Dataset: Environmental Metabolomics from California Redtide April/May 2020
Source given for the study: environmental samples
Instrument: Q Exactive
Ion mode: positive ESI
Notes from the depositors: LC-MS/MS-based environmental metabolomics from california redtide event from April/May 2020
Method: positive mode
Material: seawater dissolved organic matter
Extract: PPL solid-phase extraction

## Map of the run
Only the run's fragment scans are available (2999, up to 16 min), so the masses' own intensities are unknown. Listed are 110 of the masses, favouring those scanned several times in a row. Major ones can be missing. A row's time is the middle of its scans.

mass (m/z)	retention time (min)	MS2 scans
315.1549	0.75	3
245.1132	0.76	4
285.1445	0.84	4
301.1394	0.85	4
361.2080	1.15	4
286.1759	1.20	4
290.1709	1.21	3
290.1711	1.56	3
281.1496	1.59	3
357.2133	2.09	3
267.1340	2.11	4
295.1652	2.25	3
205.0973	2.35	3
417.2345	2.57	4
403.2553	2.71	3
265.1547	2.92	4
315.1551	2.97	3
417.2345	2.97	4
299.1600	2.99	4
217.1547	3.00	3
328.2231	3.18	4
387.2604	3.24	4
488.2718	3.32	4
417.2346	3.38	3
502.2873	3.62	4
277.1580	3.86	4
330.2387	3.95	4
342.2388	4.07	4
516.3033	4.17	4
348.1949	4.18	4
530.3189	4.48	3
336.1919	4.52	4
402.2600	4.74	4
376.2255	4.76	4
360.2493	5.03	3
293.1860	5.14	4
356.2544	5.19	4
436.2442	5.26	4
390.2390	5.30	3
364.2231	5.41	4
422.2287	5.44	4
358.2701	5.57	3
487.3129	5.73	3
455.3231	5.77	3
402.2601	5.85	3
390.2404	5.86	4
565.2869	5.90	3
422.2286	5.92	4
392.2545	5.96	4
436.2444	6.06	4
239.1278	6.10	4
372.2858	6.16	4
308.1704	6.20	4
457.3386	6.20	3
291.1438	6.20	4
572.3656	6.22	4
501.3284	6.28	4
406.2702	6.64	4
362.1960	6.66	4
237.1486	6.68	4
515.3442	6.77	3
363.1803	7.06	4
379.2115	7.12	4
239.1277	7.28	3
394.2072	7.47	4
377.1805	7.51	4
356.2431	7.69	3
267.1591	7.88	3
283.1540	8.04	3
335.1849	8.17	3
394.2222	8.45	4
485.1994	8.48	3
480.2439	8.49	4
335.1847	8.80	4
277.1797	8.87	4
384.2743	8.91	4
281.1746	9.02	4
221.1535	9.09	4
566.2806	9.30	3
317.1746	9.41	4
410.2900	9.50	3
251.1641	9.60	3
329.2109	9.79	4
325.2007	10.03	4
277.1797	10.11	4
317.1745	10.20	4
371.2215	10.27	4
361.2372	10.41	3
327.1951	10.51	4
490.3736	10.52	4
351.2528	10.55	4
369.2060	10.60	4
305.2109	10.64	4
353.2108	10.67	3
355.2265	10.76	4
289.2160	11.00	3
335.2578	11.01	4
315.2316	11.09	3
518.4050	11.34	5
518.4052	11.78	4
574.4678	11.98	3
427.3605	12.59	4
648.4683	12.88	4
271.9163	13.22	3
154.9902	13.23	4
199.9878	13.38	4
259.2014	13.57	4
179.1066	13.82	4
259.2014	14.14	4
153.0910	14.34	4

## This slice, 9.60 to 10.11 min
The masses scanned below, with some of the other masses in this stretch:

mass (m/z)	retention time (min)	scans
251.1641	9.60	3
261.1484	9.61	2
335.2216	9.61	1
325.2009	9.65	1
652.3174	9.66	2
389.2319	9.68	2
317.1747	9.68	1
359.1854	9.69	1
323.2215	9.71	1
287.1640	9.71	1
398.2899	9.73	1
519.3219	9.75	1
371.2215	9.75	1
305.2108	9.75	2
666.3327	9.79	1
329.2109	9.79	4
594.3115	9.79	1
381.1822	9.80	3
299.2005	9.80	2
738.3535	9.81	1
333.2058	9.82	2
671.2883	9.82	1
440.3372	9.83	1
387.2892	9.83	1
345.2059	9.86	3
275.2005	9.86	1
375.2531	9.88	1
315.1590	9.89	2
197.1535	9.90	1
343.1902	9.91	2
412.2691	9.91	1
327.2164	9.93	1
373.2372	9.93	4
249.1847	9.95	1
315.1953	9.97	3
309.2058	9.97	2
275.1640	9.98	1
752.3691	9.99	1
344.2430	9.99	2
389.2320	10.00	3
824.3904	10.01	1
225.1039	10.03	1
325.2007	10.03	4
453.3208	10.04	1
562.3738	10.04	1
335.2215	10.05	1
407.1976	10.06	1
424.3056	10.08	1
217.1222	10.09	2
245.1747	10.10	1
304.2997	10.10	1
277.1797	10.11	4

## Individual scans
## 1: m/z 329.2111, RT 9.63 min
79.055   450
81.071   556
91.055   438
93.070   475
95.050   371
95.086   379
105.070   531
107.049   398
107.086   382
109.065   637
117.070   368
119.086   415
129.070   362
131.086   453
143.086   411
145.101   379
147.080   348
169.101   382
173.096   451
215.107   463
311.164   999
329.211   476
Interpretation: The ion is C21H29O3+.
Peak formulas, by exact mass:
329.211 = precursor
215.107 = C14H15O2+ loss of C7H14O
173.096 = C12H13O+ loss of C9H16O2
169.101 = C13H13+ loss of C8H16O3
147.080 = C10H11O+ loss of C11H18O2
145.101 = C11H13+ loss of C10H16O3
143.086 = C11H11+ loss of C10H18O3
131.086 = C10H11+ loss of C11H18O3
129.070 = C10H9+
119.086 = C9H11+
117.070 = C9H9+
109.065 = C7H9O+
107.086 = C8H11+
107.049 = C7H7O+
105.070 = C8H9+
95.086 = C7H11+
95.050 = C6H7O+
93.070 = C7H9+
91.055 = C7H7+
81.071 = C6H9+
79.055 = C6H7+

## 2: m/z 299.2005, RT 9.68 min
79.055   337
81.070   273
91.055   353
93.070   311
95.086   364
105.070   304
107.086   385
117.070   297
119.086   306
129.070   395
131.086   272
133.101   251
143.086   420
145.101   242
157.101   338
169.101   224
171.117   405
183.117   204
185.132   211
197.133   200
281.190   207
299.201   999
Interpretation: The ion is C20H27O2+.
Peak formulas, by exact mass:
299.201 = precursor
281.190 = C20H25O+ loss of H2O
197.133 = C15H17+ loss of C5H10O2
185.132 = C14H17+ loss of C6H10O2
183.117 = C14H15+ loss of C6H12O2
171.117 = C13H15+ loss of C7H12O2
169.101 = C13H13+ loss of C7H14O2
157.101 = C12H13+ loss of C8H14O2
145.101 = C11H13+ loss of C9H14O2
143.086 = C11H11+ loss of C9H16O2
133.101 = C10H13+ loss of C10H14O2
131.086 = C10H11+ loss of C10H16O2
129.070 = C10H9+ loss of C10H18O2
119.086 = C9H11+ loss of C11H16O2
117.070 = C9H9+ loss of C11H18O2
107.086 = C8H11+ loss of C12H16O2
105.070 = C8H9+ loss of C12H18O2
95.086 = C7H11+
93.070 = C7H9+
91.055 = C7H7+
81.070 = C6H9+
79.055 = C6H7+

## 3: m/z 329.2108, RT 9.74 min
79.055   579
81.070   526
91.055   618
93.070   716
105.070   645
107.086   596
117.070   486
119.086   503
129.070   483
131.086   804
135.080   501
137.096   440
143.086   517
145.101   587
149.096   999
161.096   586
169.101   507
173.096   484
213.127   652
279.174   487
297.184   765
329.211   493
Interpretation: The ion is C21H29O3+.
Peak formulas, by exact mass:
329.211 = precursor
297.184 = C20H25O2+ loss of CH4O
279.174 = C20H23O+
213.127 = C15H17O+ loss of C6H12O2
173.096 = C12H13O+ loss of C9H16O2
169.101 = C13H13+ loss of C8H16O3
161.096 = C11H13O+ loss of C10H16O2
149.096 = C10H13O+ loss of C11H16O2
145.101 = C11H13+ loss of C10H16O3
143.086 = C11H11+ loss of C10H18O3
137.096 = C9H13O+ loss of C12H16O2
135.080 = C9H11O+ loss of C12H18O2
131.086 = C10H11+ loss of C11H18O3
129.070 = C10H9+
119.086 = C9H11+
117.070 = C9H9+
107.086 = C8H11+
105.070 = C8H9+
93.070 = C7H9+
91.055 = C7H7+
81.070 = C6H9+
79.055 = C6H7+

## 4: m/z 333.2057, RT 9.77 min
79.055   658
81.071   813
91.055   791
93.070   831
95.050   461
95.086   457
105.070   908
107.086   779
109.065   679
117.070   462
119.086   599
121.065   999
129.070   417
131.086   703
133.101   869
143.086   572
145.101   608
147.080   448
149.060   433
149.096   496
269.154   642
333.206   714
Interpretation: The ion is C20H29O4+.
Peak formulas, by exact mass:
333.206 = precursor
269.154 = C18H21O2+
149.096 = C10H13O+ loss of C10H16O3
149.060 = C9H9O2+ loss of C11H20O2
147.080 = C10H11O+ loss of C10H18O3
145.101 = C11H13+ loss of C9H16O4
143.086 = C11H11+ loss of C9H18O4
133.101 = C10H13+
131.086 = C10H11+
129.070 = C10H9+
121.065 = C8H9O+
119.086 = C9H11+
117.070 = C9H9+
109.065 = C7H9O+
107.086 = C8H11+
105.070 = C8H9+
95.086 = C7H11+
95.050 = C6H7O+
93.070 = C7H9+
91.055 = C7H7+
81.071 = C6H9+
79.055 = C6H7+

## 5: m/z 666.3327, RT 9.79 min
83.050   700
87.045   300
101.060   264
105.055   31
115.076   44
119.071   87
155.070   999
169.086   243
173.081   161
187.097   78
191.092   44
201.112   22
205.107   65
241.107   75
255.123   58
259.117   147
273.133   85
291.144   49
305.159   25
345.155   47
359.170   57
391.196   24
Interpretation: C30H52NO15+; most likely C30H48O15 as [M+NH4]+. No structure assigned. Likely class: Carboxylic acids and derivatives.
Peak formulas, by exact mass:
359.170 = C17H27O8+
345.155 = C16H25O8+
291.144 = C13H23O7+
273.133 = C13H21O6+
259.117 = C12H19O6+
255.123 = C13H19O5+
241.107 = C12H17O5+
205.107 = C9H17O5+
191.092 = C8H15O5+
187.097 = C9H15O4+
173.081 = C8H13O4+
169.086 = C9H13O3+
155.070 = C8H11O3+
119.071 = C5H11O3+
115.076 = C6H11O2+
101.060 = C5H9O2+
87.045 = C4H7O2+
83.050 = C5H7O+

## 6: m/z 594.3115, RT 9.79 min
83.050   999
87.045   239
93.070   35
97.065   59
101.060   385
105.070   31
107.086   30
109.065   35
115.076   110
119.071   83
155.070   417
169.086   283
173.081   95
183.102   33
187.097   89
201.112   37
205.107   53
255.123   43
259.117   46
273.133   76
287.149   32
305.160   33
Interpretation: C27H48NO13+; most likely C27H44O13 as [M+NH4]+. No structure assigned.
Peak formulas, by exact mass:
273.133 = C13H21O6+
255.123 = C13H19O5+
205.107 = C9H17O5+
187.097 = C9H15O4+
173.081 = C8H13O4+
169.086 = C9H13O3+
155.070 = C8H11O3+
119.071 = C5H11O3+
115.076 = C6H11O2+
101.060 = C5H9O2+
97.065 = C6H9O+
87.045 = C4H7O2+
83.050 = C5H7O+

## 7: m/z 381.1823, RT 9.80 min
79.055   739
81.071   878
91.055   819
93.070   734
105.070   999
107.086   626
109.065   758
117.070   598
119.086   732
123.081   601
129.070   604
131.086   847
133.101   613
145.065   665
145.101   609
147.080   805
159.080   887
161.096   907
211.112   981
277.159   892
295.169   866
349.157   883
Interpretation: Best ion formula, uncertain: C22H30KO3+. This ion alone may not settle the call.
Peak formulas, by exact mass:
349.157 = C21H26KO2+ loss of CH4O
295.169 = C20H23O2+
277.159 = C20H21O+
211.112 = C15H15O+ loss of C7H15KO2
161.096 = C11H13O+
159.080 = C11H11O+
147.080 = C10H11O+
145.101 = C11H13+
145.065 = C10H9O+
133.101 = C10H13+
131.086 = C10H11+
129.070 = C10H9+
123.081 = C8H11O+
119.086 = C9H11+
117.070 = C9H9+
109.065 = C7H9O+
107.086 = C8H11+
105.070 = C8H9+
93.070 = C7H9+
91.055 = C7H7+
81.071 = C6H9+
79.055 = C6H7+

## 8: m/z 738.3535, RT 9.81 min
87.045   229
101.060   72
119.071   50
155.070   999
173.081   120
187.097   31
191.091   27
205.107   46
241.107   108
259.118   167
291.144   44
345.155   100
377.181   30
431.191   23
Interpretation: C33H56NO17+; most likely C33H52O17 as [M+NH4]+. No structure assigned. Likely class: Carboxylic acids and derivatives.
Candidates for C33H52O17 [M+NH4]+, with the chance of each:
COC(=O)CC(C)OC(=O)CC(C)OC(=O)CC(C)OC(=O)CC(C)OC(=O)CC(C)OC(=O)CC(C)OC(=O)CC(C)OC(=O)CC(C)O (in silico) 0.19
none of these 0.81
Peak formulas, by exact mass:
345.155 = C16H25O8+
291.144 = C13H23O7+
259.118 = C12H19O6+
241.107 = C12H17O5+
205.107 = C9H17O5+
173.081 = C8H13O4+
155.070 = C8H11O3+
119.071 = C5H11O3+
101.060 = C5H9O2+
87.045 = C4H7O2+

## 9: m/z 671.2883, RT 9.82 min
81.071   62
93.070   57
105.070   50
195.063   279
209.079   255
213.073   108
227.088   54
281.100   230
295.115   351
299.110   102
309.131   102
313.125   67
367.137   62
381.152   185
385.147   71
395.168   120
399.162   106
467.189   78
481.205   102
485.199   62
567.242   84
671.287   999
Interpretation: Appears at about the same time as scan 5, and together they fit one molecule, C30H48O15, as [M+NH4]+ there and [M+Na]+ here. That would make the ion C30H48NaO15+.
Peak formulas, by exact mass:
671.287 = precursor
567.242 = C26H40NaO12+ loss of C4H8O3
485.199 = C21H34NaO11+ loss of C9H14O4
481.205 = C22H34NaO10+ loss of C8H14O5
467.189 = C21H32NaO10+
399.162 = C17H28NaO9+
395.168 = C18H28NaO8+
385.147 = C16H26NaO9+
381.152 = C17H26NaO8+
367.137 = C16H24NaO8+
313.125 = C13H22NaO7+
309.131 = C14H22NaO6+
299.110 = C12H20NaO7+
295.115 = C13H20NaO6+
281.100 = C12H18NaO6+
227.088 = C9H16NaO5+
213.073 = C8H14NaO5+
209.079 = C9H14NaO4+
195.063 = C8H12NaO4+
105.070 = C8H9+
93.070 = C7H9+
81.071 = C6H9+

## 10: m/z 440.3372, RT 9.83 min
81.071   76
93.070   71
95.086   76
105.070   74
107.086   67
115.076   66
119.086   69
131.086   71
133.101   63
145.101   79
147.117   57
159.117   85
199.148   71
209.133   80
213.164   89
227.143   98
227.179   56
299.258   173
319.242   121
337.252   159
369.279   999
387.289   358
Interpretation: The ion is C25H46NO5+. Likely class: Steroids and steroid derivatives.
Peak formulas, by exact mass:
387.289 = C25H39O3+ loss of 2 H2O + NH3
369.279 = C25H37O2+
337.252 = C24H33O+
299.258 = C18H35O3+ loss of C7H11NO2
227.143 = C16H19O+
213.164 = C16H21+
209.133 = C16H17+
199.148 = C15H19+
159.117 = C12H15+
147.117 = C11H15+
145.101 = C11H13+
133.101 = C10H13+
131.086 = C10H11+
119.086 = C9H11+
115.076 = C6H11O2+
107.086 = C8H11+
105.070 = C8H9+
95.086 = C7H11+
93.070 = C7H9+
81.071 = C6H9+

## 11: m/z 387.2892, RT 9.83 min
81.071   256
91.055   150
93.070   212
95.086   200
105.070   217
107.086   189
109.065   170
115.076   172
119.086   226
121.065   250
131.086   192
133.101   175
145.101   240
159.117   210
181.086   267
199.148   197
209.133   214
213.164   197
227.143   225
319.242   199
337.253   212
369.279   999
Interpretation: The ion is C25H39O3+. Likely class: Steroids and steroid derivatives.
Peak formulas, by exact mass:
369.279 = C25H37O2+ loss of H2O
337.253 = C24H33O+
319.242 = C24H31+
227.143 = C16H19O+ loss of C9H20O2
213.164 = C16H21+ loss of C9H18O3
209.133 = C16H17+
199.148 = C15H19+ loss of C10H20O3
181.086 = C10H13O3+
159.117 = C12H15+
145.101 = C11H13+
133.101 = C10H13+
131.086 = C10H11+
121.065 = C8H9O+
119.086 = C9H11+
115.076 = C6H11O2+
109.065 = C7H9O+
107.086 = C8H11+
105.070 = C8H9+
95.086 = C7H11+
93.070 = C7H9+
91.055 = C7H7+
81.071 = C6H9+

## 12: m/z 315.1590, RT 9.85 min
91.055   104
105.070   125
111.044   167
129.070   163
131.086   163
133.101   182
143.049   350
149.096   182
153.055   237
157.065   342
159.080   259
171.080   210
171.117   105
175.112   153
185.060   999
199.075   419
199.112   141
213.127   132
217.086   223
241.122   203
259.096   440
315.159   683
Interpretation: The ion is C19H23O4+.
Peak formulas, by exact mass:
315.159 = precursor
259.096 = C15H15O4+ loss of C4H8
241.122 = C16H17O2+ loss of C3H6O2
217.086 = C13H13O3+ loss of C6H10O
213.127 = C15H17O+ loss of C4H6O3
199.112 = C14H15O+ loss of C5H8O3
199.075 = C13H11O2+ loss of C6H12O2
185.060 = C12H9O2+ loss of C7H14O2
175.112 = C12H15O+ loss of C7H8O3
171.117 = C13H15+ loss of C6H8O4
171.080 = C12H11O+ loss of C7H12O3
159.080 = C11H11O+ loss of C8H12O3
157.065 = C11H9O+ loss of C8H14O3
153.055 = C8H9O3+ loss of C11H14O
149.096 = C10H13O+ loss of C9H10O3
143.049 = C10H7O+ loss of C9H16O3
133.101 = C10H13+ loss of C9H10O4
131.086 = C10H11+ loss of C9H12O4
129.070 = C10H9+ loss of C9H14O4
111.044 = C6H7O2+
105.070 = C8H9+
91.055 = C7H7+

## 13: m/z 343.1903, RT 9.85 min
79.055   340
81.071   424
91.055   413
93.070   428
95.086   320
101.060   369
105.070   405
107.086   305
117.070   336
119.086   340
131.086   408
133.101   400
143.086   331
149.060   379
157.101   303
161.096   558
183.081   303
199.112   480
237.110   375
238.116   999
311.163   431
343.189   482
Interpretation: The ion is C21H27O4+. A better scan would help confirm this.
Peak formulas, by exact mass:
343.189 = precursor
199.112 = C14H15O+ loss of C7H12O3
183.081 = C13H11O+ loss of C8H16O3
161.096 = C11H13O+ loss of C10H14O3
157.101 = C12H13+ loss of C9H14O4
149.060 = C9H9O2+ loss of C12H18O2
143.086 = C11H11+
133.101 = C10H13+
131.086 = C10H11+
119.086 = C9H11+
117.070 = C9H9+
107.086 = C8H11+
105.070 = C8H9+
101.060 = C5H9O2+
95.086 = C7H11+
93.070 = C7H9+
91.055 = C7H7+
81.071 = C6H9+
79.055 = C6H7+

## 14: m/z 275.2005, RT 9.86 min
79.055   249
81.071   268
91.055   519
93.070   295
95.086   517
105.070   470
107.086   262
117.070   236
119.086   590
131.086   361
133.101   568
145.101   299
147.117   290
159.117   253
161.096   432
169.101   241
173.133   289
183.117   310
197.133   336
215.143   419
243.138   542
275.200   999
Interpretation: The ion is C18H27O2+. Likely class: Fatty Acyls.
Peak formulas, by exact mass:
275.200 = precursor
215.143 = C15H19O+ loss of C3H8O
197.133 = C15H17+
173.133 = C13H17+ loss of C5H10O2
161.096 = C11H13O+ loss of C7H14O
159.117 = C12H15+ loss of C6H12O2
147.117 = C11H15+ loss of C7H12O2
145.101 = C11H13+ loss of C7H14O2
133.101 = C10H13+ loss of C8H14O2
131.086 = C10H11+ loss of C8H16O2
119.086 = C9H11+ loss of C9H16O2
117.070 = C9H9+ loss of C9H18O2
107.086 = C8H11+ loss of C10H16O2
105.070 = C8H9+ loss of C10H18O2
95.086 = C7H11+ loss of C11H16O2
93.070 = C7H9+ loss of C11H18O2
91.055 = C7H7+ loss of C11H20O2
81.071 = C6H9+ loss of C12H18O2
79.055 = C6H7+ loss of C12H20O2

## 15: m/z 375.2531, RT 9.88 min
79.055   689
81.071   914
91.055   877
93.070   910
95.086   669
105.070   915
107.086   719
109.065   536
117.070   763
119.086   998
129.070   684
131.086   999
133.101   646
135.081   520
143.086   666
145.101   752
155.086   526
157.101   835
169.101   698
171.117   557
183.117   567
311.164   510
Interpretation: The ion is C23H35O4+.
Peak formulas, by exact mass:
183.117 = C14H15+ loss of C9H20O4
171.117 = C13H15+
169.101 = C13H13+
157.101 = C12H13+
155.086 = C12H11+
145.101 = C11H13+
143.086 = C11H11+
135.081 = C9H11O+
133.101 = C10H13+
131.086 = C10H11+
129.070 = C10H9+
119.086 = C9H11+
117.070 = C9H9+
109.065 = C7H9O+
107.086 = C8H11+
105.070 = C8H9+
95.086 = C7H11+
93.070 = C7H9+
91.055 = C7H7+
81.071 = C6H9+
79.055 = C6H7+

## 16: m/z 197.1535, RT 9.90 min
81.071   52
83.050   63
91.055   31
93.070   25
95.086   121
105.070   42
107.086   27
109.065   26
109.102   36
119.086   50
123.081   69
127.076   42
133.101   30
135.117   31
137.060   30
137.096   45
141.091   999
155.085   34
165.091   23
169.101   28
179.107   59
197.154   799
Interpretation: The ion is C12H21O2+.
Peak formulas, by exact mass:
197.154 = precursor
141.091 = C8H13O2+ loss of C4H8
137.096 = C9H13O+ loss of C3H8O
127.076 = C7H11O2+ loss of C5H10
123.081 = C8H11O+ loss of C4H10O
119.086 = C9H11+
105.070 = C8H9+
95.086 = C7H11+ loss of C5H10O2
83.050 = C5H7O+ loss of C7H14O
81.071 = C6H9+ loss of C6H12O2

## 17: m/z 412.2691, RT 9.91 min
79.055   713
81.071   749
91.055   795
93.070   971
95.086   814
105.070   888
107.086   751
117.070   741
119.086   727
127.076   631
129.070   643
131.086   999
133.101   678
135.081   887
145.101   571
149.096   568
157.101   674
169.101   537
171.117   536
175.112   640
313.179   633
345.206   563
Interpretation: The ion is C22H38NO6+.
Peak formulas, by exact mass:
345.206 = C21H29O4+
313.179 = C20H25O3+
175.112 = C12H15O+
171.117 = C13H15+
169.101 = C13H13+
157.101 = C12H13+
149.096 = C10H13O+
145.101 = C11H13+
135.081 = C9H11O+
133.101 = C10H13+
131.086 = C10H11+
129.070 = C10H9+
127.076 = C7H11O2+
119.086 = C9H11+
117.070 = C9H9+
107.086 = C8H11+
105.070 = C8H9+
95.086 = C7H11+
93.070 = C7H9+
91.055 = C7H7+
81.071 = C6H9+
79.055 = C6H7+

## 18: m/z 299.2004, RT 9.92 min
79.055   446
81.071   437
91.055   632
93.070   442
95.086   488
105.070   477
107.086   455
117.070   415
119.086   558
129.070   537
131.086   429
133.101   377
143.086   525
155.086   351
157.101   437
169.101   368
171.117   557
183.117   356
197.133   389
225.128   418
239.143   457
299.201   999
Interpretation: The ion is C20H27O2+.
Peak formulas, by exact mass:
299.201 = precursor
239.143 = C17H19O+ loss of C3H8O
225.128 = C16H17O+ loss of C4H10O
197.133 = C15H17+ loss of C5H10O2
183.117 = C14H15+ loss of C6H12O2
171.117 = C13H15+ loss of C7H12O2
169.101 = C13H13+ loss of C7H14O2
157.101 = C12H13+ loss of C8H14O2
155.086 = C12H11+ loss of C8H16O2
143.086 = C11H11+ loss of C9H16O2
133.101 = C10H13+ loss of C10H14O2
131.086 = C10H11+ loss of C10H16O2
129.070 = C10H9+ loss of C10H18O2
119.086 = C9H11+ loss of C11H16O2
117.070 = C9H9+ loss of C11H18O2
107.086 = C8H11+ loss of C12H16O2
105.070 = C8H9+ loss of C12H18O2
95.086 = C7H11+
93.070 = C7H9+
91.055 = C7H7+
81.071 = C6H9+
79.055 = C6H7+

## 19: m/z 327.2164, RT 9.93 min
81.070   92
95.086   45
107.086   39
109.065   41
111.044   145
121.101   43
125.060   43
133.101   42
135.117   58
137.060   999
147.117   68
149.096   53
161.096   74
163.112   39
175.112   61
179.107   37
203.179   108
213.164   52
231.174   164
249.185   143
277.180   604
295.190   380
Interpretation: The ion is C18H31O5+.
Peak formulas, by exact mass:
295.190 = C17H27O4+ loss of CH4O
277.180 = C17H25O3+
249.185 = C16H25O2+ loss of C2H6O3
231.174 = C16H23O+
213.164 = C16H21+
203.179 = C15H23+ loss of C3H8O5
175.112 = C12H15O+
161.096 = C11H13O+
149.096 = C10H13O+ loss of C8H18O4
147.117 = C11H15+ loss of C7H16O5
137.060 = C8H9O2+ loss of C10H22O3
135.117 = C10H15+ loss of C8H16O5
133.101 = C10H13+ loss of C8H18O5
125.060 = C7H9O2+
121.101 = C9H13+
111.044 = C6H7O2+
109.065 = C7H9O+
95.086 = C7H11+
81.070 = C6H9+

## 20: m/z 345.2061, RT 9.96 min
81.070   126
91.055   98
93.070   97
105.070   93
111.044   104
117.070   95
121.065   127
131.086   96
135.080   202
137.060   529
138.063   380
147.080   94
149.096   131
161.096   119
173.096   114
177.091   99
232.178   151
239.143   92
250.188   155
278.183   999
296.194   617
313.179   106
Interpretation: The ion is C21H29O4+. Some main peaks are unassigned, so the spectrum may be mixed.

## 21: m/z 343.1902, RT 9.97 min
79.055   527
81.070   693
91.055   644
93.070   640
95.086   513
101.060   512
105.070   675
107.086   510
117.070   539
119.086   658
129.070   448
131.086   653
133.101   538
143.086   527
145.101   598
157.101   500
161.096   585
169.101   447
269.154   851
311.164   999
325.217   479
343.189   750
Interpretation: The ion is C21H27O4+.
Peak formulas, by exact mass:
343.189 = precursor
311.164 = C20H23O3+ loss of CH4O
269.154 = C18H21O2+ loss of C3H6O2
169.101 = C13H13+ loss of C8H14O4
161.096 = C11H13O+ loss of C10H14O3
157.101 = C12H13+ loss of C9H14O4
145.101 = C11H13+ loss of C10H14O4
143.086 = C11H11+
133.101 = C10H13+
131.086 = C10H11+
129.070 = C10H9+
119.086 = C9H11+
117.070 = C9H9+
107.086 = C8H11+
105.070 = C8H9+
101.060 = C5H9O2+
95.086 = C7H11+
93.070 = C7H9+
91.055 = C7H7+
81.070 = C6H9+
79.055 = C6H7+

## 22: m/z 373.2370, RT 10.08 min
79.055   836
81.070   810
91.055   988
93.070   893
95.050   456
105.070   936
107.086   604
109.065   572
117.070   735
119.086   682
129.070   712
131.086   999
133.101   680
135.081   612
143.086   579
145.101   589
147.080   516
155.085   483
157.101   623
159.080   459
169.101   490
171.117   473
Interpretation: Level 3: C23H32O4 | [M+H]+ | Prorenoate or isomer | CC12CCC(=O)C=C1C1CC1C1C2CCC2(C)C1CCC2(O)CCC(=O)O. Belongs to Lipids and lipid-like molecules / Steroids and steroid derivatives.
Peak formulas, by exact mass:
171.117 = C13H15+
169.101 = C13H13+
157.101 = C12H13+
155.085 = C12H11+
145.101 = C11H13+
143.086 = C11H11+
135.081 = C9H11O+
133.101 = C10H13+
131.086 = C10H11+
129.070 = C10H9+
119.086 = C9H11+
117.070 = C9H9+
109.065 = C7H9O+
107.086 = C8H11+
105.070 = C8H9+
93.070 = C7H9+
91.055 = C7H7+
81.070 = C6H9+
79.055 = C6H7+

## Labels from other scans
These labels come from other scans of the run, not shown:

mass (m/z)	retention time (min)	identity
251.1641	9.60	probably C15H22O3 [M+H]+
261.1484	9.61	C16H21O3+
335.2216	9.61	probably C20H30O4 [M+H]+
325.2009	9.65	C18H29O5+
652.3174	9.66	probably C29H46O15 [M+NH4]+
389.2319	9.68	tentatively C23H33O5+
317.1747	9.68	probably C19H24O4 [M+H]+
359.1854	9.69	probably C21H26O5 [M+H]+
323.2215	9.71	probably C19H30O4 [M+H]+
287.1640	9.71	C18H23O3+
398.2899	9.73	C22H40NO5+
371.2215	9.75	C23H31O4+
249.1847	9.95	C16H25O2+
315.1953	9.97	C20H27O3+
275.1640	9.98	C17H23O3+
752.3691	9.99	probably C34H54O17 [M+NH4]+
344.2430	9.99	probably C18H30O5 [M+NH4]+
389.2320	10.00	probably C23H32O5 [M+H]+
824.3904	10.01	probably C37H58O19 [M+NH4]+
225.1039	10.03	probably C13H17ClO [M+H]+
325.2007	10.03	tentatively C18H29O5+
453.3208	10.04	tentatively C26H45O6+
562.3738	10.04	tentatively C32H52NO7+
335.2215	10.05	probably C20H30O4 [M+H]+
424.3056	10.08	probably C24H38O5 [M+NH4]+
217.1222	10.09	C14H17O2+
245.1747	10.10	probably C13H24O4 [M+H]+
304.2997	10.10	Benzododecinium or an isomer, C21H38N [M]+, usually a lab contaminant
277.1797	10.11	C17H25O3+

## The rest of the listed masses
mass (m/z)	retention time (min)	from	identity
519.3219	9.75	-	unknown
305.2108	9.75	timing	probably [M+H-H2O]+ of the molecule that gives 323.2215 (C19H30O4)
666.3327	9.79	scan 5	probably C30H48O15 [M+NH4]+
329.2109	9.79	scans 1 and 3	C21H29O3+
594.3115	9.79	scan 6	probably C27H44O13 [M+NH4]+
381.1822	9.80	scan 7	tentatively C22H30KO3+
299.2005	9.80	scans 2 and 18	C20H27O2+
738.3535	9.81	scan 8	probably C33H52O17 [M+NH4]+
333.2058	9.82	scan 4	C20H29O4+
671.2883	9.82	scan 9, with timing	probably [M+Na]+ of the molecule that gives 666.3327 (C30H48O15)
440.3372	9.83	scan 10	C25H46NO5+
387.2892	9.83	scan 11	C25H39O3+
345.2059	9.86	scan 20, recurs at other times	probably C21H29O4+ (the spectrum may be mixed) (perhaps background, or a peak's tail)
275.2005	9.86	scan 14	C18H27O2+
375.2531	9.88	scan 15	C23H35O4+
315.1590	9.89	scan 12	C19H23O4+
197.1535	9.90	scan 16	C12H21O2+
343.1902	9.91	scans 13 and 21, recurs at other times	probably C21H27O4+ (perhaps background, or a peak's tail)
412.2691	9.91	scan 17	C22H38NO6+
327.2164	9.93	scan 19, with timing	probably [M+H]+ of the molecule that gives 344.2430 (C18H30O5)
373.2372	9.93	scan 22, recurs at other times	tentatively Prorenoate or an isomer, C23H32O4 [M+H]+ (perhaps background, or a peak's tail)
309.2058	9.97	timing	probably [M+H-H2O]+ of the molecule that gives 344.2430 (C18H30O5)
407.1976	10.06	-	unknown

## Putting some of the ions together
- At 9.71 min, 2 masses probably come from one molecule, C19H30O4: 323.2215 [M+H]+ and 305.2108 [M+H-H2O]+.
- At 9.79 min, 2 masses probably come from one molecule, C30H48O15: 666.3327 [M+NH4]+ and 671.2883 [M+Na]+.
- At 9.99 min, 3 masses probably come from one molecule, C18H30O5: 344.2430 [M+NH4]+, 327.2164 [M+H]+ and 309.2058 [M+H-H2O]+.